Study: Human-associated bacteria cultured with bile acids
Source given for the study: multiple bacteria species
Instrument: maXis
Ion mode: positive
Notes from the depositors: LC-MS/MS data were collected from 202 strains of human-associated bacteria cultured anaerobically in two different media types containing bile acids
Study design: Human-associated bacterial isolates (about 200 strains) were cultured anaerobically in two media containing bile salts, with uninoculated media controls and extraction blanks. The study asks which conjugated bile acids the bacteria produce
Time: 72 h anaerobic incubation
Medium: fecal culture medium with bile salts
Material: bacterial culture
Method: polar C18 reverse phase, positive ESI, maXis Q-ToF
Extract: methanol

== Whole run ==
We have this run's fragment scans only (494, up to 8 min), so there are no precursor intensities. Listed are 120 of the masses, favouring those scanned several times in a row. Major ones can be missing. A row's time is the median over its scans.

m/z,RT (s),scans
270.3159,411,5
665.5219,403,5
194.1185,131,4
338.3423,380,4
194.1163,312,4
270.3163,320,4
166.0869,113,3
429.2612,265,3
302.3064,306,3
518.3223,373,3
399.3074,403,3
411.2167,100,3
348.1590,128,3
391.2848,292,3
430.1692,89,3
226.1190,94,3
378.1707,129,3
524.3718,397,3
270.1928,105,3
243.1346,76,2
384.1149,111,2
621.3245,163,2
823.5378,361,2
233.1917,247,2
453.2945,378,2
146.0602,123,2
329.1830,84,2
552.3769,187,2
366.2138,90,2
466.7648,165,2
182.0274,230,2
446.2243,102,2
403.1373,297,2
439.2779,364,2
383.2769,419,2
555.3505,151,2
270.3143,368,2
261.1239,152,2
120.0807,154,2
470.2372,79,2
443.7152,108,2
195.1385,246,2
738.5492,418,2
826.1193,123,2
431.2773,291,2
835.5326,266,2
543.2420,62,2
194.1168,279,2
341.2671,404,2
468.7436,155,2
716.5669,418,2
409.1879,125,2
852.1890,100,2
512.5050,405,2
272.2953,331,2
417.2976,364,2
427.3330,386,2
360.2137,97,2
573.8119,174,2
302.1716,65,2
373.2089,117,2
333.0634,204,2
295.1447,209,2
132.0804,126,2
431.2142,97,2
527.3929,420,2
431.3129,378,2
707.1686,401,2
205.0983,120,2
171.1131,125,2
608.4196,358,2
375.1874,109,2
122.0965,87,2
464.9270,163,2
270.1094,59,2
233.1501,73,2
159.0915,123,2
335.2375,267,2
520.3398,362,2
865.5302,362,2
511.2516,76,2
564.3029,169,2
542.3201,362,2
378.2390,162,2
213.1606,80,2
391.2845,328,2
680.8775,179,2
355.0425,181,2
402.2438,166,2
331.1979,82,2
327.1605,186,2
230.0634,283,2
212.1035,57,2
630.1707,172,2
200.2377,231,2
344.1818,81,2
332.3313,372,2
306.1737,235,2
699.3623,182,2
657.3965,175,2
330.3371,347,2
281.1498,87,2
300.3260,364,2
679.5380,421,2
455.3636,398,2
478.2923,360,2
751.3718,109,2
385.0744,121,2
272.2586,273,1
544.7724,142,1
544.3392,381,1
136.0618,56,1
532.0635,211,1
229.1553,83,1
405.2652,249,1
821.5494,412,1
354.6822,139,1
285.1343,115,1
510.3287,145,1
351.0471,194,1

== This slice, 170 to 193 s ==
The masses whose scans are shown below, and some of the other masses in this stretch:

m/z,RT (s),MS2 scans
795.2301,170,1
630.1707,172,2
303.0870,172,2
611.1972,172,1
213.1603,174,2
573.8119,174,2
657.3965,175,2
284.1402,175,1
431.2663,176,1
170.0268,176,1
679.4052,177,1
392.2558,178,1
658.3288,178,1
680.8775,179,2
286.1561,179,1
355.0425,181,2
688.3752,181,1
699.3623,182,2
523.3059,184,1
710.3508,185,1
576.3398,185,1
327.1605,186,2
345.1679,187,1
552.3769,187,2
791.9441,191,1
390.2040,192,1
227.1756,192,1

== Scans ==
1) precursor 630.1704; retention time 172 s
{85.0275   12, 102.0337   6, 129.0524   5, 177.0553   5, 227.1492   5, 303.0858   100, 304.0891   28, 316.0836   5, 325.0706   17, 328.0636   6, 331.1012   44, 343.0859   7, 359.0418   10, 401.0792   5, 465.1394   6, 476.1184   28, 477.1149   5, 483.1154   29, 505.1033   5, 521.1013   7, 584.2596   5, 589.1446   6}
Fragments with one fitting formula: 102.0337 C7H4N+, 85.0275 C4H5O2+.

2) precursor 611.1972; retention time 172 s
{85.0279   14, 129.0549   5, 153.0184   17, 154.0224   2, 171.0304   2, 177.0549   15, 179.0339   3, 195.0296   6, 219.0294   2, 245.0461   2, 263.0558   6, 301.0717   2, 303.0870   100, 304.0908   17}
Tentatively Hesperidin, COc1ccc(C2CC(=O)c3c(O)cc(OC4OC(COC5OC(C)C(O)C(O)C5O)C(O)C(O)C4O)cc3O2)cc1O or a related isomer (C28H34O15, [M+H]+). (p = 0.52). Class: Flavonoids.
Annotated peaks:
  85.0279 C4H5O2+
  129.0549 C6H9O3+
  153.0184 C7H5O4+
  177.0549 C10H9O3+
  195.0296 C9H7O5+
  263.0558 C13H11O6+
  303.0870 C16H15O6+

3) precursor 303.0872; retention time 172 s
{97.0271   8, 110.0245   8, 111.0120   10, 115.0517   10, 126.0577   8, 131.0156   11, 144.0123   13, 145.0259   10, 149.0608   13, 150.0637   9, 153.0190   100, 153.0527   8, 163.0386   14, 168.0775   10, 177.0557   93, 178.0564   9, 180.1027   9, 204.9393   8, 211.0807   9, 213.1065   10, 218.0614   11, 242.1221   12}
Ion formula C16H15O6+; adduct and structure open.

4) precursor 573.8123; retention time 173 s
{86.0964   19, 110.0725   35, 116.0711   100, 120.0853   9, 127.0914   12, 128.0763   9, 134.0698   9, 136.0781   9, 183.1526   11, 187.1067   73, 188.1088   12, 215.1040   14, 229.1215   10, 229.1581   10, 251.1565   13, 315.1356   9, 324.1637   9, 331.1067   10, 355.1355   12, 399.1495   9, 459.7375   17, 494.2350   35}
Fragments with one fitting formula: 116.0711 C5H10NO2+, 86.0964 C5H12N+.

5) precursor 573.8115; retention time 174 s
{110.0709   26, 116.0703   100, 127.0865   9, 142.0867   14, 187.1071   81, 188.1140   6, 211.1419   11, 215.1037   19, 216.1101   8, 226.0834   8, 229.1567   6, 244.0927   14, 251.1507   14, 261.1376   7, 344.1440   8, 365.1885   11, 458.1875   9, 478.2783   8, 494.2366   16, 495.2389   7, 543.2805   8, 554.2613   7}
Fragments with one fitting formula: 142.0867 C7H12NO2+, 116.0703 C5H10NO2+, 110.0709 C5H8N3+.

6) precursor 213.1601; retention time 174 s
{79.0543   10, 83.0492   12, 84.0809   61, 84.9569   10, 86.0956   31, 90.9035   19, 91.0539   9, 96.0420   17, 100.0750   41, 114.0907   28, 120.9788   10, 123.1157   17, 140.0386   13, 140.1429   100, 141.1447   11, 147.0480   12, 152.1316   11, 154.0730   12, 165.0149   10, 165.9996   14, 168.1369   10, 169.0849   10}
Tentative composition C11H21N2O2+. (p = 0.88).
Annotated peaks:
  79.0543 C6H7+
  83.0492 C5H7O+
  84.0809 C5H10N+
  86.0956 C5H12N+
  91.0539 C7H7+
  100.0750 C5H10NO+
  114.0907 C6H12NO+ (loss of C5H9NO)
  140.1429 C9H18N+ (loss of C2H3NO2)
Ranked candidates for C11H20N2O2 [M+H]+:
  3-[(2S)-butan-2-yl]-6-propan-2-ylpiperazine-2,5-dione, CCC(C)C1NC(=O)C(C(C)C)NC1=O, p=0.14
  1,4'-Bipiperidine-1'-carboxylic acid, O=C(O)N1CCC(N2CCCCC2)CC1, p=0.07
  other, p=0.79

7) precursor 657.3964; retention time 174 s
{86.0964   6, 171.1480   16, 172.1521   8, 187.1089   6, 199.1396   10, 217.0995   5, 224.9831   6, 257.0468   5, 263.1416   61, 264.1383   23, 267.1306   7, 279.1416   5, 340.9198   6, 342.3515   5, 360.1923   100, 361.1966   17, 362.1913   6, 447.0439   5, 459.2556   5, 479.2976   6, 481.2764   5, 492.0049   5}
Tentative composition C34H53N6O7+. (p = 0.80).
Annotated peaks:
  86.0964 C5H12N+
  264.1383 C18H18NO+
  267.1306 C8H19N4O6+
  279.1416 C8H19N6O5+
  360.1923 C19H26N3O4+
  362.1913 C15H28N3O7+
  459.2556 C19H35N6O7+
  481.2764 C22H37N6O6+
Ranked candidates for C34H52N6O7 [M+H]+:
  CC(C)C(N)C(=O)NC(C(=O)NC(C(=O)N1CCCC1C(=O)N1CCCC1C(=O)NC(Cc1ccccc1)C(=O)O)C(C)C)C(C)C, p=0.21
  other, p=0.79

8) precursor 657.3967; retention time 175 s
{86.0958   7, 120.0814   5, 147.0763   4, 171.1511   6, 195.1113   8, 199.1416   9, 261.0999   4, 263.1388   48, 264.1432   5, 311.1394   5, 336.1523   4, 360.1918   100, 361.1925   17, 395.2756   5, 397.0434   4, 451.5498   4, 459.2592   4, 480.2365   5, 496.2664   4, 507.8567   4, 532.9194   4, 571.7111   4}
Tentatively CC(C)C(N)C(=O)NC(C(=O)NC(C(=O)N1CCCC1C(=O)N1CCCC1C(=O)NC(Cc1ccccc1)C(=O)O)C(C)C)C(C)C or a related isomer (C34H52N6O7, [M+H]+). (p = 0.66). Class: Polypeptides.
Annotated peaks:
  86.0958 C5H12N+
  120.0814 C8H10N+
  263.1388 C14H19N2O3+
  311.1394 C18H19N2O3+
  360.1918 C19H26N3O4+
  459.2592 C24H35N4O5+
  480.2365 C28H34NO6+
  496.2664 C29H38NO6+

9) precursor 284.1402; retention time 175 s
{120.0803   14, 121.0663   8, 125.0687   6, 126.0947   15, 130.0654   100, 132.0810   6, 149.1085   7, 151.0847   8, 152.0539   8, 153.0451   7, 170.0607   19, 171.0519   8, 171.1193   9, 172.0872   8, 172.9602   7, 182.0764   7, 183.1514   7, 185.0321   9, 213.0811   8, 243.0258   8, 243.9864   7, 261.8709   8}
Tentatively cyclo(L-Trp-L-Pro), O=C1NC(Cc2c[nH]c3ccccc23)C(=O)N2CCCC12 or a related isomer (C16H17N3O2, [M+H]+). (p = 0.68).
Annotated peaks:
  120.0803 C8H10N+
  130.0654 C9H8N+
  132.0810 C9H10N+
  170.0607 C11H8NO+
  172.0872 C10H10N3+
Ranked candidates for C16H17N3O2 [M+H]+:
  cyclo(L-Trp-L-Pro), O=C1NC(Cc2c[nH]c3ccccc23)C(=O)N2CCCC12, p=0.46
  CC=C1NC(=O)C(Cc2c[nH]c3ccccc23)N(C)C1=O, p=0.04
  other, p=0.50

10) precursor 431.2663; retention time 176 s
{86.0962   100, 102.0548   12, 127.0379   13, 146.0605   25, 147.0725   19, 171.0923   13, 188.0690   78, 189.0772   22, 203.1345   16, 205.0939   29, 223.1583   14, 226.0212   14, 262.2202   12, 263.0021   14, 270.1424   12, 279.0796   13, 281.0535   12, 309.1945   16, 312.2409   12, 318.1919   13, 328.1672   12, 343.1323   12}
Tentative composition C23H35N4O4+. (p = 0.80).
Annotated peaks:
  86.0962 C5H12N+
  102.0548 C4H8NO2+
  127.0379 C6H7O3+
  146.0605 C9H8NO+
  171.0923 C11H11N2+
  188.0690 C9H8N4O+•
  189.0772 C9H9N4O+
  205.0939 C6H13N4O4+
  309.1945 C20H25N2O+
  318.1919 C18H26N2O3+•

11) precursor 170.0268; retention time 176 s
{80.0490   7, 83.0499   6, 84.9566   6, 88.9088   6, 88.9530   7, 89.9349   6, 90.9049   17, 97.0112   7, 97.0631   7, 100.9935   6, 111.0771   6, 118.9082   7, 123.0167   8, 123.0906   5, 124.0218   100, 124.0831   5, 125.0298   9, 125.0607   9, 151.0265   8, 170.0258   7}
Likely formula C7H7NO2S ([M+H]+, ion C7H8NO2S+). (p = 0.74).
Annotated peaks:
  80.0490 C5H6N+ (loss of C2H2O2S)
  83.0499 C5H7O+ (loss of C2HNOS)
  97.0112 C5H5S+ (loss of C2H3NO2)
  124.0218 C6H6NS+ (loss of CH2O2)
  170.0258 C7H8NO2S+ precursor

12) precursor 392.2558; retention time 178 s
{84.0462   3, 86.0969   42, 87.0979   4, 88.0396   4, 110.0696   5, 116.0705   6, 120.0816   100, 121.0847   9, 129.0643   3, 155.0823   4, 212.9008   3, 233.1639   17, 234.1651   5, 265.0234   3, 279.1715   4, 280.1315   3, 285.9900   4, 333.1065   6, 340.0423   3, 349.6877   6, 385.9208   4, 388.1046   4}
Ion formula C21H34N3O4+; adduct and structure open. This scan alone may not settle the call. (p = 0.96).
Annotated peaks:
  86.0969 C5H12N+
  88.0396 C3H6NO2+
  116.0705 C5H10NO2+
  120.0816 C8H10N+
  233.1639 C14H21N2O+
  279.1715 C15H23N2O3+
Ranked candidates for C21H33N3O4 [M+H]+:
  Phe-Leu-Ile, CCC(C)C(NC(=O)C(CC(C)C)NC(=O)C(N)Cc1ccccc1)C(=O)O, p=0.13
  Phe-Ile-Ile, CCC(C)C(NC(=O)C(NC(=O)C(N)Cc1ccccc1)C(C)CC)C(=O)O, p=0.12
  Phe-Leu-Leu, CC(C)CC(NC(=O)C(CC(C)C)NC(=O)C(N)Cc1ccccc1)C(=O)O, p=0.10
  Phe-Ile-Leu, CCC(C)C(NC(=O)C(N)Cc1ccccc1)C(=O)NC(CC(C)C)C(=O)O, p=0.10
  Leu-Phe-Leu, CC(C)CC(N)C(=O)NC(Cc1ccccc1)C(=O)NC(CC(C)C)C(=O)O, p=0.05
  other, p=0.50

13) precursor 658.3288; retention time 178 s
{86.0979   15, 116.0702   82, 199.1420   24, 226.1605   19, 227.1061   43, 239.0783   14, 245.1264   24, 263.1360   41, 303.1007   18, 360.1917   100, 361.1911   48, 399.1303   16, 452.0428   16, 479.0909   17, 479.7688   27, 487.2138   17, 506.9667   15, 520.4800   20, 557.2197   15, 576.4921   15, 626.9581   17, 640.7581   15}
Fragments with one fitting formula: 116.0702 C5H10NO2+.

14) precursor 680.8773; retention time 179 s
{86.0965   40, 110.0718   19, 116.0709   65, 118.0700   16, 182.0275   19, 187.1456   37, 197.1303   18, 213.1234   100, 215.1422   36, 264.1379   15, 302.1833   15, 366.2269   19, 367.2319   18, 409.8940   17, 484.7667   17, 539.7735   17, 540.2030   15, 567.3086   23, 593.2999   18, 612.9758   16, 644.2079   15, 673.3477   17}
Fragments with one fitting formula: 116.0709 C5H10NO2+, 86.0965 C5H12N+.

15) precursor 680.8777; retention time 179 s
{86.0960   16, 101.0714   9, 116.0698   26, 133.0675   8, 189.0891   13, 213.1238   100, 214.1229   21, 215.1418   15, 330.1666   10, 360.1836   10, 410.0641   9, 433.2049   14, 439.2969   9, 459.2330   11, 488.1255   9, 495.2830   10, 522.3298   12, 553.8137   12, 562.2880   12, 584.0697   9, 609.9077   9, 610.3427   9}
Fragments with one fitting formula: 116.0698 C5H10NO2+, 101.0714 C4H9N2O+, 86.0960 C5H12N+.

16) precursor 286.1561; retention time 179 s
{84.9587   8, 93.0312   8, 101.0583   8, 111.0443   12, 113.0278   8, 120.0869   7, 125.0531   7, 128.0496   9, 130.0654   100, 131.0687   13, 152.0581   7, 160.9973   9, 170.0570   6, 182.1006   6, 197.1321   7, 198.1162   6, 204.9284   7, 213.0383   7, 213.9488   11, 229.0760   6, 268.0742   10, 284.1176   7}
Likely formula C16H19N3O2 ([M+H]+, ion C16H20N3O2+). This scan alone may not settle the call. (p = 0.86).
Annotated peaks:
  111.0443 C6H7O2+
  128.0496 C9H6N+
  130.0654 C9H8N+
  197.1321 C15H17+ (loss of CH3N3O2)

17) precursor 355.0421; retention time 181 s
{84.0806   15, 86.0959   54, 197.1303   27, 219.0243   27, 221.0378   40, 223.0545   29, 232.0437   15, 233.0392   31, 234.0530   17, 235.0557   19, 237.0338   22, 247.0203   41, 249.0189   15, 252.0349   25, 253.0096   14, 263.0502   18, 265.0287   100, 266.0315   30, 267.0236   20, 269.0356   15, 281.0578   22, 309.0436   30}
Tentative formulas, best first: C14H15N2O5S2+ 0.52; C10H13N4NaO7P+ 0.15. The first would be C14H14N2O5S2 as [M+H]+. Under C14H15N2O5S2+: assigned product ions: 281.0578 C12H13N2O4S+, 265.0287 C11H9N2O4S+, 253.0096 C10H9N2O2S2+, 247.0203 C8H11N2O3S2+, 237.0338 C10H9N2O3S+, 232.0437 C12H10NO2S+, 223.0545 C10H11N2O2S+, 221.0378 C10H9N2O2S+, 219.0243 C7H11N2O2S2+, 84.0806 C5H10N+.

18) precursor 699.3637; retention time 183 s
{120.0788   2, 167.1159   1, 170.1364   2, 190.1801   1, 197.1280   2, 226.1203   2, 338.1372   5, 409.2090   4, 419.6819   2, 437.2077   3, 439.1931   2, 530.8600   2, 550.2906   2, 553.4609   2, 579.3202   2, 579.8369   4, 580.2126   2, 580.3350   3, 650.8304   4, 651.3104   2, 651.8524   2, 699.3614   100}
Not annotated.

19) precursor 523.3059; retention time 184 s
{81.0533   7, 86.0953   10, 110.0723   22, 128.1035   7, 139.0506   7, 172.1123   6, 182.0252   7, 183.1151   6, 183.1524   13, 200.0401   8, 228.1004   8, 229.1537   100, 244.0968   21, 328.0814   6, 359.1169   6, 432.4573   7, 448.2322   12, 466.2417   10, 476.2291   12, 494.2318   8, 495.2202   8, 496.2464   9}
Fragments with one fitting formula: 172.1123 C12H14N+.

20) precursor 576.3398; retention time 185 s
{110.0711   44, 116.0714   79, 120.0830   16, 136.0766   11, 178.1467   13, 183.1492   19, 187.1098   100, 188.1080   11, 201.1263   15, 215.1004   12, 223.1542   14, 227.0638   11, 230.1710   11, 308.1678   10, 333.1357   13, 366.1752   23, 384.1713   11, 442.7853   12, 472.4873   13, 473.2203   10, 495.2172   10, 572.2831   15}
Tentative composition C29H46N5O7+. This scan alone may not settle the call. (p = 0.77).
Annotated peaks:
  110.0711 C5H8N3+
  116.0714 C5H10NO2+
  178.1467 C11H18N2+•
  183.1492 C10H19N2O+
  187.1098 C11H13N3+•
  201.1263 C14H17O+
  215.1004 C7H13N5O3+•
  227.0638 C7H9N5O4+•
  366.1752 C16H24N5O5+
  384.1713 C26H24O3+•
Ranked candidates for C29H45N5O7 [M+H]+:
  CCC(C)C(NC(=O)C(Cc1ccccc1)NC(=O)C(CC(C)C)NC(=O)C(N)CO)C(=O)N1CCCC1C(=O)O (in silico), p=0.07
  CCC(C)C(NC(=O)C(N)Cc1ccccc1)C(=O)NC(CO)C(=O)NC(C(=O)N1CCCC1C(=O)O)C(C)CC (in silico), p=0.03
  other, p=0.90

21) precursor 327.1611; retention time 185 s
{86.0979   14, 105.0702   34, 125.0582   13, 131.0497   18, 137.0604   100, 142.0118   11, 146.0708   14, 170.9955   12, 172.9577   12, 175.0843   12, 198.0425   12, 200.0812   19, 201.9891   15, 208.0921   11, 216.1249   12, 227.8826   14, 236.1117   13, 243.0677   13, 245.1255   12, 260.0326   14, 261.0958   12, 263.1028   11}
Fragments with one fitting formula: 146.0708 C8H8N3+, 137.0604 C8H9O2+, 105.0702 C8H9+.

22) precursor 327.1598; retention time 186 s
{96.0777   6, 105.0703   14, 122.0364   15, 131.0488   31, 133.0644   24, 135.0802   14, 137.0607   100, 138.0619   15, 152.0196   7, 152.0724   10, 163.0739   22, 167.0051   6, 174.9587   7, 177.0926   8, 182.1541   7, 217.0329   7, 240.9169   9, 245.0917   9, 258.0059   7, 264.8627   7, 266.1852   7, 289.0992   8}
Ion formula C20H23O4+; adduct and structure open.

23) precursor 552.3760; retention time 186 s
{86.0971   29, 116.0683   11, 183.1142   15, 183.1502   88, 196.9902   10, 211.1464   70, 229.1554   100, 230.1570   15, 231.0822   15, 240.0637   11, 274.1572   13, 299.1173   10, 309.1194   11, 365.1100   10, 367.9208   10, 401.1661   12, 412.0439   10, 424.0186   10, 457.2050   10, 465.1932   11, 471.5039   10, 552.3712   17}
Tentative composition C28H50N5O6+.

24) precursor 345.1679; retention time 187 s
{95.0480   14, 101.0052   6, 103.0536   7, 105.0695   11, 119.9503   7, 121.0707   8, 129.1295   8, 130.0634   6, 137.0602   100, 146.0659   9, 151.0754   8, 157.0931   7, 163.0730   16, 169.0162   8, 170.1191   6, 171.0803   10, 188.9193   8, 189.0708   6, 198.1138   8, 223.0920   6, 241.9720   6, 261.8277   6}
Tentative composition C20H25O5+. This scan alone may not settle the call. (p = 0.88).
Annotated peaks:
  103.0536 C8H7+
  105.0695 C8H9+
  137.0602 C8H9O2+
  151.0754 C9H11O2+
  171.0803 C12H11O+
  189.0708 C15H9+
Ranked candidates:
  Secoisolariciresinol, COc1cc(CC(CO)C(CO)Cc2ccc(O)c(OC)c2)ccc1O as [M+H-H2O]+, p=0.21
  3,4-Divanillyltetrahydrofuran, COc1cc(CC2COCC2Cc2ccc(O)c(OC)c2)ccc1O as [M+H]+, p=0.11
  C=CCC1CC2(C(C)Cc3ccc(OC)c(O)c3)OCOC2=CC1=O as [M+H]+, p=0.03
  other, p=0.65

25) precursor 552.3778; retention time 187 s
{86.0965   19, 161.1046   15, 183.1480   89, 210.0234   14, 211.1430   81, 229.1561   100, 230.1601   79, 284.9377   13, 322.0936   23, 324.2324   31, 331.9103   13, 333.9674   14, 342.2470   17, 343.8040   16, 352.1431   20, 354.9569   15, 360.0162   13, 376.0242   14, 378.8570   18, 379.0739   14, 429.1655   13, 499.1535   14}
Tentative composition C28H50N5O6+. This scan alone may not settle the call.

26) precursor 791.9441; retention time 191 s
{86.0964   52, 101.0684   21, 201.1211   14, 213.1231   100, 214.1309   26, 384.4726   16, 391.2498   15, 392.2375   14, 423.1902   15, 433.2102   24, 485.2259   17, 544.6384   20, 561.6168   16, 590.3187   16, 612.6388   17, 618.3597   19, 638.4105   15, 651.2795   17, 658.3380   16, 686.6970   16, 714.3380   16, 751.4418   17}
Fragments with one fitting formula: 86.0964 C5H12N+.

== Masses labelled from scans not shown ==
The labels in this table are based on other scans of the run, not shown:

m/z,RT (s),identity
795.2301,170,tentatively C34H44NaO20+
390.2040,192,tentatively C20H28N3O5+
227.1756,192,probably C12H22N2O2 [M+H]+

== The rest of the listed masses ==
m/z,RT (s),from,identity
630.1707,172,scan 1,unlabelled
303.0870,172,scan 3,probably C16H15O6+
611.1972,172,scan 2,"tentatively Hesperidin or an isomer, C28H34O15 [M+H]+"
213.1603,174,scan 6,tentatively C11H21N2O2+
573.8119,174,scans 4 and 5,unlabelled
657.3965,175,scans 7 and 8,"tentatively CC(C)C(N)C(=O)NC(C(=O)NC(C(=O)N1CCCC1C(=O)N1CCCC1C(=O)NC(Cc1ccccc1)C(=O)O)C(C)C)C(C)C or an isomer, C34H52N6O7 [M+H]+"
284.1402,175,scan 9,"tentatively cyclo(L-Trp-L-Pro) or an isomer, C16H17N3O2 [M+H]+"
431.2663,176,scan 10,tentatively C23H35N4O4+
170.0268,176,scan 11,probably C7H7NO2S [M+H]+
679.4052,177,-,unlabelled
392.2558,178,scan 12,probably C21H34N3O4+
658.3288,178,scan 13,unlabelled
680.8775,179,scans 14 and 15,unlabelled
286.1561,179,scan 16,probably C16H19N3O2 [M+H]+
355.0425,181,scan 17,unlabelled
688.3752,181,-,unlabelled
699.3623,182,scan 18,unlabelled
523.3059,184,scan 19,unlabelled
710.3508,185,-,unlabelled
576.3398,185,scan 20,tentatively C29H46N5O7+
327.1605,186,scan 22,probably C20H23O4+
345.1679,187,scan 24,tentatively C20H25O5+
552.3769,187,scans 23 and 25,tentatively C28H50N5O6+
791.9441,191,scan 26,unlabelled